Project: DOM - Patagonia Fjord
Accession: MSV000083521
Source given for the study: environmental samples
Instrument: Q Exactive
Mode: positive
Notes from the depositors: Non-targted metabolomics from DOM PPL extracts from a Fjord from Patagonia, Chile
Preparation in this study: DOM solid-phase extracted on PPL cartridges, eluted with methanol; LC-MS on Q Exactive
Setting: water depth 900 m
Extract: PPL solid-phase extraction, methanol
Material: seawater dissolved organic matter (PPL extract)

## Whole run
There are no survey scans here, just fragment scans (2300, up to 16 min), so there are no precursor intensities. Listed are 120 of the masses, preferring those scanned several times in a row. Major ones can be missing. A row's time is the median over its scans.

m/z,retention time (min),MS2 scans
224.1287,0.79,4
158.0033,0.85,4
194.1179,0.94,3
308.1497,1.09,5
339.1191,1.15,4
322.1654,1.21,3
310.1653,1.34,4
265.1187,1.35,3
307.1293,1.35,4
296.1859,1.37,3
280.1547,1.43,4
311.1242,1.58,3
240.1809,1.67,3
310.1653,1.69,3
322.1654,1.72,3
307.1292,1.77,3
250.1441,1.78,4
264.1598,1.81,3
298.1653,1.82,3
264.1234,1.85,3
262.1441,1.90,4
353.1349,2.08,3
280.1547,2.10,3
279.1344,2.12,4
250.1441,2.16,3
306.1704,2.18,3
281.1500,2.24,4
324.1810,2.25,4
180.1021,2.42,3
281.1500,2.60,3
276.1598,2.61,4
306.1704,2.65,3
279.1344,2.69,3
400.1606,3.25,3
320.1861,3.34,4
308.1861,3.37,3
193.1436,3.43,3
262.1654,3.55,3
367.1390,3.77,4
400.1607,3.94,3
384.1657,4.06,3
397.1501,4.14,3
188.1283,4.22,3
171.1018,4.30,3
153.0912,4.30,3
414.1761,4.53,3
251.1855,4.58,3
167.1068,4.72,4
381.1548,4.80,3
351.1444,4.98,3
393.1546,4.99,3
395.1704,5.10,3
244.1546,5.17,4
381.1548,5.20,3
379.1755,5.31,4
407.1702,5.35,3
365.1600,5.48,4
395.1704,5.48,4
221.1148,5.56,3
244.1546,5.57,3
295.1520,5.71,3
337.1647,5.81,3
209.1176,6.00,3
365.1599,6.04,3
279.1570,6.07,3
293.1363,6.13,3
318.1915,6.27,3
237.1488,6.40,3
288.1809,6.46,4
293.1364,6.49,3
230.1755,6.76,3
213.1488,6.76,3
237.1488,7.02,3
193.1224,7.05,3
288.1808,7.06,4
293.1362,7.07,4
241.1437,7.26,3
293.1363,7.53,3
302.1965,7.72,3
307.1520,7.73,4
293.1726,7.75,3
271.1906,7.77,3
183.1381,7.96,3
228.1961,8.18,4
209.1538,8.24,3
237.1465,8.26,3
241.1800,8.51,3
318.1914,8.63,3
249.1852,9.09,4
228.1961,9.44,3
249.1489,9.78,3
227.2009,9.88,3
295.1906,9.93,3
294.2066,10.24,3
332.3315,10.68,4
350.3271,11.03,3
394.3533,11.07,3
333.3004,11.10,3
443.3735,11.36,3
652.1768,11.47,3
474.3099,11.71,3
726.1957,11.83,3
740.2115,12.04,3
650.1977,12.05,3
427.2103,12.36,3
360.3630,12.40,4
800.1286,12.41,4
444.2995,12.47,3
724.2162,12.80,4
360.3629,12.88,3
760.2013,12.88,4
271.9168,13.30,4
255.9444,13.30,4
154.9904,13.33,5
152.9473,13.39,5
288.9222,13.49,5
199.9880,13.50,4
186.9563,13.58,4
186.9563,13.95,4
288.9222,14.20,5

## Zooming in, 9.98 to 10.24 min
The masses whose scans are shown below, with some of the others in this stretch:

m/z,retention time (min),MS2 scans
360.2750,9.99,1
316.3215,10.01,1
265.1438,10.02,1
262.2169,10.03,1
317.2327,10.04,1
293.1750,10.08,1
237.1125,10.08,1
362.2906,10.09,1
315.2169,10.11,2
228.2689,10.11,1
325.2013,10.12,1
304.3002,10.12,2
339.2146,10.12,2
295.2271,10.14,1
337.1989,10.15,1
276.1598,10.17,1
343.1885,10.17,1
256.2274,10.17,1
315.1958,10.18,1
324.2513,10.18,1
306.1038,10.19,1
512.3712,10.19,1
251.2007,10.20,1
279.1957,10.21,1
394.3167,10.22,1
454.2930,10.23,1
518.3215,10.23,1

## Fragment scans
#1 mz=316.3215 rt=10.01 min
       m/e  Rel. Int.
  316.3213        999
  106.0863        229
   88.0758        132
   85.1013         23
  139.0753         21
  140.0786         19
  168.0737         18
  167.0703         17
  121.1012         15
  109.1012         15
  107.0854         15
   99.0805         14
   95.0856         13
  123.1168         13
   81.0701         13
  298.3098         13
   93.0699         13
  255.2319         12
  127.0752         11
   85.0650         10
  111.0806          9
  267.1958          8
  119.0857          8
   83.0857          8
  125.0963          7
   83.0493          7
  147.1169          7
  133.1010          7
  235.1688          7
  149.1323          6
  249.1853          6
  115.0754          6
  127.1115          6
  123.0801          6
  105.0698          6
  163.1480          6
The ion is C19H42NO2+.
Annotated peaks:
  81.0701 = C6H9+
  85.0650 = C5H9O+
  85.1013 = C6H13+
  93.0699 = C7H9+
  95.0856 = C7H11+
  99.0805 = C6H11O+
  107.0854 = C8H11+
  109.1012 = C8H13+
  111.0806 = C7H11O+
  123.1168 = C9H15+
  298.3098 = C19H40NO+ (H2O lost)
  316.3213 = precursor

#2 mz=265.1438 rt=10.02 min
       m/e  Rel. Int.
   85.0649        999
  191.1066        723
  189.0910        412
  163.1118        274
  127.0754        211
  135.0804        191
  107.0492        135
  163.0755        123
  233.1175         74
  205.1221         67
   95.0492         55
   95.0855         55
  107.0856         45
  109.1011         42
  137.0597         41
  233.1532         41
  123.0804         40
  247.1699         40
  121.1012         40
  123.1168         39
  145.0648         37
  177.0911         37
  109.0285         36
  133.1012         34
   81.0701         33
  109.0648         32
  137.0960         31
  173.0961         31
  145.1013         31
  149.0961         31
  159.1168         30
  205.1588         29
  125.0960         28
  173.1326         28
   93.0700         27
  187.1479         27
Ion C15H21O4+, likely [M+H]+ of C15H20O4; structure open.
Annotated peaks:
  85.0649 = C5H9O+
  95.0492 = C6H7O+
  95.0855 = C7H11+
  107.0492 = C7H7O+
  107.0856 = C8H11+
  109.1011 = C8H13+
  127.0754 = C7H11O2+
  135.0804 = C9H11O+
  137.0597 = C8H9O2+
  163.0755 = C10H11O2+
  163.1118 = C11H15O+
  189.0910 = C12H13O2+ (C3H8O2 lost)
  191.1066 = C12H15O2+ (C3H6O2 lost)
  205.1221 = C13H17O2+ (C2H4O2 lost)
  233.1175 = C14H17O3+ (CH4O lost)

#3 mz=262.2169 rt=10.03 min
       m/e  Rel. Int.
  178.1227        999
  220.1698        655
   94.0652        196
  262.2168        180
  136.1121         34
Ion C17H28NO+, likely [M+H]+ of C17H27NO; structure open.
Candidates for C17H27NO [M+H]+, with the chance of each:
  N-[2,6-di(propan-2-yl)phenyl]pentanamide, CCCCC(=O)Nc1c(C(C)C)cccc1C(C)C (28%)
  N-[2,6-di(propan-2-yl)phenyl]-3-methylbutanamide, CC(C)CC(=O)Nc1c(C(C)C)cccc1C(C)C (4%)
  something else (68%)
Annotated peaks:
  94.0652 = C6H8N+
  178.1227 = C11H16NO+ (C6H12 lost)
  220.1698 = C14H22NO+ (C3H6 lost)
  262.2168 = precursor

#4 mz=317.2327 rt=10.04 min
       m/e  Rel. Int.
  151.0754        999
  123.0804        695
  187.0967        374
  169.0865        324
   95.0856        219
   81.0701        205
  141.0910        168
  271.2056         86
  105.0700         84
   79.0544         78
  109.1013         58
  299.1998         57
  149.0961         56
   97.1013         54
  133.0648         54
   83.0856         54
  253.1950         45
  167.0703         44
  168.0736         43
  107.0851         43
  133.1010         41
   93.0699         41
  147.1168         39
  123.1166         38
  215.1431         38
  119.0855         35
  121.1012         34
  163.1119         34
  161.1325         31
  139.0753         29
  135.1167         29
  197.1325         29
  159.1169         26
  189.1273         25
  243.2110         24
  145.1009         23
Ion C17H33O5+, likely [M+H]+ of C17H32O5; structure open.
Annotated peaks:
  79.0544 = C6H7+
  81.0701 = C6H9+
  83.0856 = C6H11+
  93.0699 = C7H9+
  95.0856 = C7H11+
  97.1013 = C7H13+
  105.0700 = C8H9+
  107.0851 = C8H11+
  109.1013 = C8H13+
  133.0648 = C9H9O+
  133.1010 = C10H13+
  141.0910 = C8H13O2+
  149.0961 = C10H13O+
  151.0754 = C9H11O2+
  167.0703 = C9H11O3+
  169.0865 = C9H13O3+
  187.0967 = C9H15O4+

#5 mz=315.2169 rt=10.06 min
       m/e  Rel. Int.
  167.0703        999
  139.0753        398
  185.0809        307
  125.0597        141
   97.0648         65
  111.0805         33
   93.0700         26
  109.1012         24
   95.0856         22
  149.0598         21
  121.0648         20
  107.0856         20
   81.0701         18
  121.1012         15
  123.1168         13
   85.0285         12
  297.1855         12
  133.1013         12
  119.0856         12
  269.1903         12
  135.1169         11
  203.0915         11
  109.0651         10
Ion C17H31O5+, likely [M+H]+ of C17H30O5; structure open.
Annotated peaks:
  97.0648 = C6H9O+
  125.0597 = C7H9O2+
  139.0753 = C8H11O2+
  167.0703 = C9H11O3+
  185.0809 = C9H13O4+

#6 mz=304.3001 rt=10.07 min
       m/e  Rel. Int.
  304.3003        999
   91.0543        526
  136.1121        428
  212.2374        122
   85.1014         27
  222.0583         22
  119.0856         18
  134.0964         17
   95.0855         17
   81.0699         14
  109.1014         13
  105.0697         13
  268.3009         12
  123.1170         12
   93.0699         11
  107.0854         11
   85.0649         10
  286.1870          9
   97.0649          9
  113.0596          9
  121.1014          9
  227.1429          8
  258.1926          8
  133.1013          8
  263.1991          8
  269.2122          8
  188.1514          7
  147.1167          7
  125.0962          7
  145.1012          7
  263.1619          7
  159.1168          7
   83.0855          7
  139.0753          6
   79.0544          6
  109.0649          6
Ion C21H38N+, likely [M]+ of C21H38N; structure open. Class: Benzene and substituted derivatives.
Annotated peaks:
  85.1014 = C6H13+
  91.0543 = C7H7+
  136.1121 = C9H14N+
  212.2374 = C14H30N+ (C7H8 lost)
  304.3003 = precursor

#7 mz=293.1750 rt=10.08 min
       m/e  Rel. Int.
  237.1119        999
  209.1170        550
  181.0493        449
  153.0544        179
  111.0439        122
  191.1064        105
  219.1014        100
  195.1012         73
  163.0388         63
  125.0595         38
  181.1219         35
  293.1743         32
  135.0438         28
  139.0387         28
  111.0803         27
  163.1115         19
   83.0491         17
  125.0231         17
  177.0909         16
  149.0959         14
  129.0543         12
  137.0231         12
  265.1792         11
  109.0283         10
Ion C17H25O4+, likely [M+H]+ of C17H24O4; structure open.
Annotated peaks:
  111.0439 = C6H7O2+
  153.0544 = C8H9O3+
  163.0388 = C9H7O3+
  181.0493 = C9H9O4+
  191.1064 = C12H15O2+
  195.1012 = C11H15O3+ (C6H10O lost)
  209.1170 = C12H17O3+ (C5H8O lost)
  219.1014 = C13H15O3+ (C4H10O lost)
  237.1119 = C13H17O4+ (C4H8 lost)
  293.1743 = precursor

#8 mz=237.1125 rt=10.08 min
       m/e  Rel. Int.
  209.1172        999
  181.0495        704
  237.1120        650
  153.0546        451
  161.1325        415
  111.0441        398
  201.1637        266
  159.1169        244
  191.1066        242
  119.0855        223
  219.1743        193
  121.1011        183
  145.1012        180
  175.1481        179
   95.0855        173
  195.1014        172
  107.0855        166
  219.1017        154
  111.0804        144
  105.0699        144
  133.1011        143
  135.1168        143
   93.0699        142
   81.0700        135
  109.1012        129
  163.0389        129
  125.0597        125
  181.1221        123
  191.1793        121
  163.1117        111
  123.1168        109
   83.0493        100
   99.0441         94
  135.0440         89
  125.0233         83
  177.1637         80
The ion is C13H17O4+.
Annotated peaks:
  81.0700 = C6H9+
  83.0493 = C5H7O+
  93.0699 = C7H9+
  95.0855 = C7H11+
  99.0441 = C5H7O2+
  105.0699 = C8H9+
  107.0855 = C8H11+
  109.1012 = C8H13+
  111.0441 = C6H7O2+
  111.0804 = C7H11O+
  119.0855 = C9H11+
  123.1168 = C9H15+
  125.0233 = C6H5O3+
  125.0597 = C7H9O2+
  133.1011 = C10H13+
  135.0440 = C8H7O2+
  135.1168 = C10H15+
  145.1012 = C11H13+ (C2H4O4 lost)
  153.0546 = C8H9O3+ (C5H8O lost)
  159.1169 = C12H15+ (CH2O4 lost)
  163.0389 = C9H7O3+ (C4H10O lost)
  163.1117 = C11H15O+ (C2H2O3 lost)
  181.0495 = C9H9O4+ (C4H8 lost)
  181.1221 = C11H17O2+ (C2O2 lost)
  191.1066 = C12H15O2+ (CH2O2 lost)
  195.1014 = C11H15O3+ (C2H2O lost)
  209.1172 = C12H17O3+ (CO lost)
  219.1017 = C13H15O3+ (H2O lost)
  237.1120 = precursor

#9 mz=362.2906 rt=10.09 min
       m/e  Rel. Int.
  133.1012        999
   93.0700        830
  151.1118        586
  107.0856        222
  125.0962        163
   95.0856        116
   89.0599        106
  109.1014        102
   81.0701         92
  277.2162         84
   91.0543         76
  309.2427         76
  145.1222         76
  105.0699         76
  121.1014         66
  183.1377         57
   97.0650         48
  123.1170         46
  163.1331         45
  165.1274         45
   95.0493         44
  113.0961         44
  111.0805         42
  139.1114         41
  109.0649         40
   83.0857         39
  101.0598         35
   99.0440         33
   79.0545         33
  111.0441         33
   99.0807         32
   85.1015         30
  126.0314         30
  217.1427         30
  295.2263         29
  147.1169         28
Ion C19H40NO5+, likely [M+NH4]+ of C19H36O5; structure open.
Annotated peaks:
  81.0701 = C6H9+
  91.0543 = C7H7+
  93.0700 = C7H9+
  95.0493 = C6H7O+
  95.0856 = C7H11+
  97.0650 = C6H9O+
  105.0699 = C8H9+
  107.0856 = C8H11+
  109.1014 = C8H13+
  111.0805 = C7H11O+
  113.0961 = C7H13O+
  123.1170 = C9H15+
  125.0962 = C8H13O+
  133.1012 = C10H13+
  139.1114 = C9H15O+
  145.1222 = C8H17O2+
  151.1118 = C10H15O+
  163.1331 = C8H19O3+
  165.1274 = C11H17O+
  183.1377 = C11H19O2+
  277.2162 = C18H29O2+
  309.2427 = C19H33O3+ (2 H2O + NH3 lost)

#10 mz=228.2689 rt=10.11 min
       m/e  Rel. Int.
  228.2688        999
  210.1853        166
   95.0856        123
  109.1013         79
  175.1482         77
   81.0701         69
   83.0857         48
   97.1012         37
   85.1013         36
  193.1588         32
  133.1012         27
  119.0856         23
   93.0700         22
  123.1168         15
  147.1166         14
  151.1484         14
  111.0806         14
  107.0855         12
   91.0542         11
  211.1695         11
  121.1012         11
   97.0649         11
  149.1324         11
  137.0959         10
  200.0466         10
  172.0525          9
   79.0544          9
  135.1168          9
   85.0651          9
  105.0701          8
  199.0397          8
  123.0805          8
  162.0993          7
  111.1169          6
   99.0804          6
Tentative composition C15H34N+. The call may need more than this one scan.

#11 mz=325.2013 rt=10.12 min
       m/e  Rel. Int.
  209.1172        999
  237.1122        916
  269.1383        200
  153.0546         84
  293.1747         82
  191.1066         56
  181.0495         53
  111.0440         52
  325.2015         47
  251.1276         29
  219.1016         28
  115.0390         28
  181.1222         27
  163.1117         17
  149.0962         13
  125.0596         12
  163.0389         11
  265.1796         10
Tentative composition C18H29O5+.
Annotated peaks:
  111.0440 = C6H7O2+
  153.0546 = C8H9O3+
  181.0495 = C9H9O4+
  191.1066 = C12H15O2+
  209.1172 = C12H17O3+
  237.1122 = C13H17O4+ (C5H12O lost)
  269.1383 = C14H21O5+ (C4H8 lost)
  293.1747 = C17H25O4+ (CH4O lost)
  325.2015 = precursor

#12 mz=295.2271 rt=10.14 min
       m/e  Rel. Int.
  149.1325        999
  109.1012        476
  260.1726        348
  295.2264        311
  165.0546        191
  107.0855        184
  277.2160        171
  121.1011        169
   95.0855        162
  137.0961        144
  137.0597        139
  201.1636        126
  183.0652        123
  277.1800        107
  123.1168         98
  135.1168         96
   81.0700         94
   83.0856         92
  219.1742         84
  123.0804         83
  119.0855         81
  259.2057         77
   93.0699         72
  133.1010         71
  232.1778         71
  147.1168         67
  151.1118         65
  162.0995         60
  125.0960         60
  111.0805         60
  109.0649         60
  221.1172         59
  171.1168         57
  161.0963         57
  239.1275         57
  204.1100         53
Ion C18H31O3+, likely [M+H]+ of C18H30O3; structure open.
Annotated peaks:
  81.0700 = C6H9+
  83.0856 = C6H11+
  93.0699 = C7H9+
  95.0855 = C7H11+
  107.0855 = C8H11+
  109.0649 = C7H9O+
  109.1012 = C8H13+
  111.0805 = C7H11O+
  119.0855 = C9H11+
  123.1168 = C9H15+
  125.0960 = C8H13O+
  133.1010 = C10H13+
  135.1168 = C10H15+
  137.0597 = C8H9O2+
  137.0961 = C9H13O+
  147.1168 = C11H15+
  149.1325 = C11H17+
  151.1118 = C10H15O+
  161.0963 = C11H13O+
  201.1636 = C15H21+
  219.1742 = C15H23O+ (C3H8O2 lost)
  259.2057 = C18H27O+ (2 H2O lost)
  277.2160 = C18H29O2+ (H2O lost)
  295.2264 = precursor

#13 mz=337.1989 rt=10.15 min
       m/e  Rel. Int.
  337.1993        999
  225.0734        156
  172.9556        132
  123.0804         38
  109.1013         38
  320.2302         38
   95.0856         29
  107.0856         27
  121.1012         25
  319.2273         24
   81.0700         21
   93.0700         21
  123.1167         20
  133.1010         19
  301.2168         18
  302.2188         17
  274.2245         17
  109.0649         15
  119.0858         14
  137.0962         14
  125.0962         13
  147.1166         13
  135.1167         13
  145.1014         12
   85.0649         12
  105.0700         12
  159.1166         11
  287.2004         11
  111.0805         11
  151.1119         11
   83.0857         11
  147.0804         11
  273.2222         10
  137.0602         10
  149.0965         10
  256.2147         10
Appears at about the same time as scan 5, and together they fit one molecule, C17H30O5, as [M+H]+ there and [M+Na]+ here. The ion is then C17H30NaO5+.
Annotated peaks:
  81.0700 = C6H9+
  83.0857 = C6H11+
  85.0649 = C5H9O+
  93.0700 = C7H9+
  95.0856 = C7H11+
  105.0700 = C8H9+
  107.0856 = C8H11+
  109.0649 = C7H9O+
  109.1013 = C8H13+
  111.0805 = C7H11O+
  119.0858 = C9H11+
  123.1167 = C9H15+
  125.0962 = C8H13O+
  133.1010 = C10H13+
  135.1167 = C10H15+
  137.0602 = C8H9O2+
  137.0962 = C9H13O+
  145.1014 = C11H13+
  147.0804 = C10H11O+
  147.1166 = C11H15+
  149.0965 = C10H13O+
  151.1119 = C10H15O+
  159.1166 = C12H15+
  225.0734 = C9H14NaO5+
  337.1993 = precursor

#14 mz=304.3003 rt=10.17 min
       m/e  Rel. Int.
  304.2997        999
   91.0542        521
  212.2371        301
[M]+ of C21H38N: Benzododecinium, CCCCCCCCCCCC[N+](C)(C)Cc1ccccc1, or an isomer much like it. Class: Benzene and substituted derivatives.
Annotated peaks:
  91.0542 = C7H7+
  212.2371 = C14H30N+ (C7H8 lost)
  304.2997 = precursor

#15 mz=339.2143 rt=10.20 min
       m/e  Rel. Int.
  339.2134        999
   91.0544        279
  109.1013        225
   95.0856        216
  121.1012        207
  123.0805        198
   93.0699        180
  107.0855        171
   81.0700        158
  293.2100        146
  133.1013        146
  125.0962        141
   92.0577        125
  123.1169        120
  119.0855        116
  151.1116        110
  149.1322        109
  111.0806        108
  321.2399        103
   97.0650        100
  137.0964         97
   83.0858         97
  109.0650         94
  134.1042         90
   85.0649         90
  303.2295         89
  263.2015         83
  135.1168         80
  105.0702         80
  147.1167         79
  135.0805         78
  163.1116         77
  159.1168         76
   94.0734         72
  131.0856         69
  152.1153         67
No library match. No formula scored well. Small ions: 159.1168 C12H15+, 149.1322 C11H17+, 147.1167 C11H15+, 137.0964 C9H13O+, 135.1168 C10H15+, 135.0805 C9H11O+, 133.1013 C10H13+, 131.0856 C10H11+, 125.0962 C8H13O+, 123.1169 C9H15+, 119.0855 C9H11+, 111.0806 C7H11O+, 109.1013 C8H13+, 109.0650 C7H9O+, 107.0855 C8H11+, 105.0702 C8H9+, 97.0650 C6H9O+, 95.0856 C7H11+, 93.0699 C7H9+, 91.0544 C7H7+, 85.0649 C5H9O+, 83.0858 C6H11+, 81.0700 C6H9+.

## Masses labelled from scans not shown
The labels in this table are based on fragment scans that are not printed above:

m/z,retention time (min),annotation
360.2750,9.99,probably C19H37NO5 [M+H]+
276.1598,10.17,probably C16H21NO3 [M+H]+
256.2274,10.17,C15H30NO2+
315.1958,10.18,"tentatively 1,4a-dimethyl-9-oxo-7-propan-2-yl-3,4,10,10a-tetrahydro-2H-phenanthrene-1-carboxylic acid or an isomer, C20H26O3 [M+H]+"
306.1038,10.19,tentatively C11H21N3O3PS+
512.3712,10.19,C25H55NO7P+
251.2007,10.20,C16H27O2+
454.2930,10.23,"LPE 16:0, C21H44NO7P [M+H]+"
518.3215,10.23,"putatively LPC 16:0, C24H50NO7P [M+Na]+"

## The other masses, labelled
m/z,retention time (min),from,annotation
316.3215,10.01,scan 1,C19H42NO2+
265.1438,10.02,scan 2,probably C15H20O4 [M+H]+
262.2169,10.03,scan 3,probably C17H27NO [M+H]+
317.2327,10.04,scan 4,probably C17H32O5 [M+H]+
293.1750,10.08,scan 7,probably C17H24O4 [M+H]+
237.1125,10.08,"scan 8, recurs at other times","C13H17O4+ (perhaps background, or a peak's tail)"
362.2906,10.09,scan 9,probably C19H36O5 [M+NH4]+
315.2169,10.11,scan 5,probably C17H30O5 [M+H]+
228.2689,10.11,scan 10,tentatively C15H34N+
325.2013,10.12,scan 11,tentatively C18H29O5+
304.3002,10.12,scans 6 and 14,"Benzododecinium or an isomer, C21H38N [M]+, usually a lab contaminant"
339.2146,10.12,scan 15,no label
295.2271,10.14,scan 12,probably C18H30O3 [M+H]+
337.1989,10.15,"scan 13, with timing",probably [M+Na]+ of the molecule that gives 315.2169 (C17H30O5)
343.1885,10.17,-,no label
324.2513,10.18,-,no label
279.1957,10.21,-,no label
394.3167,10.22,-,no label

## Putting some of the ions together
- At 10.11 min, 2 masses probably come from one molecule, C17H30O5: 315.2169 [M+H]+ and 337.1989 [M+Na]+.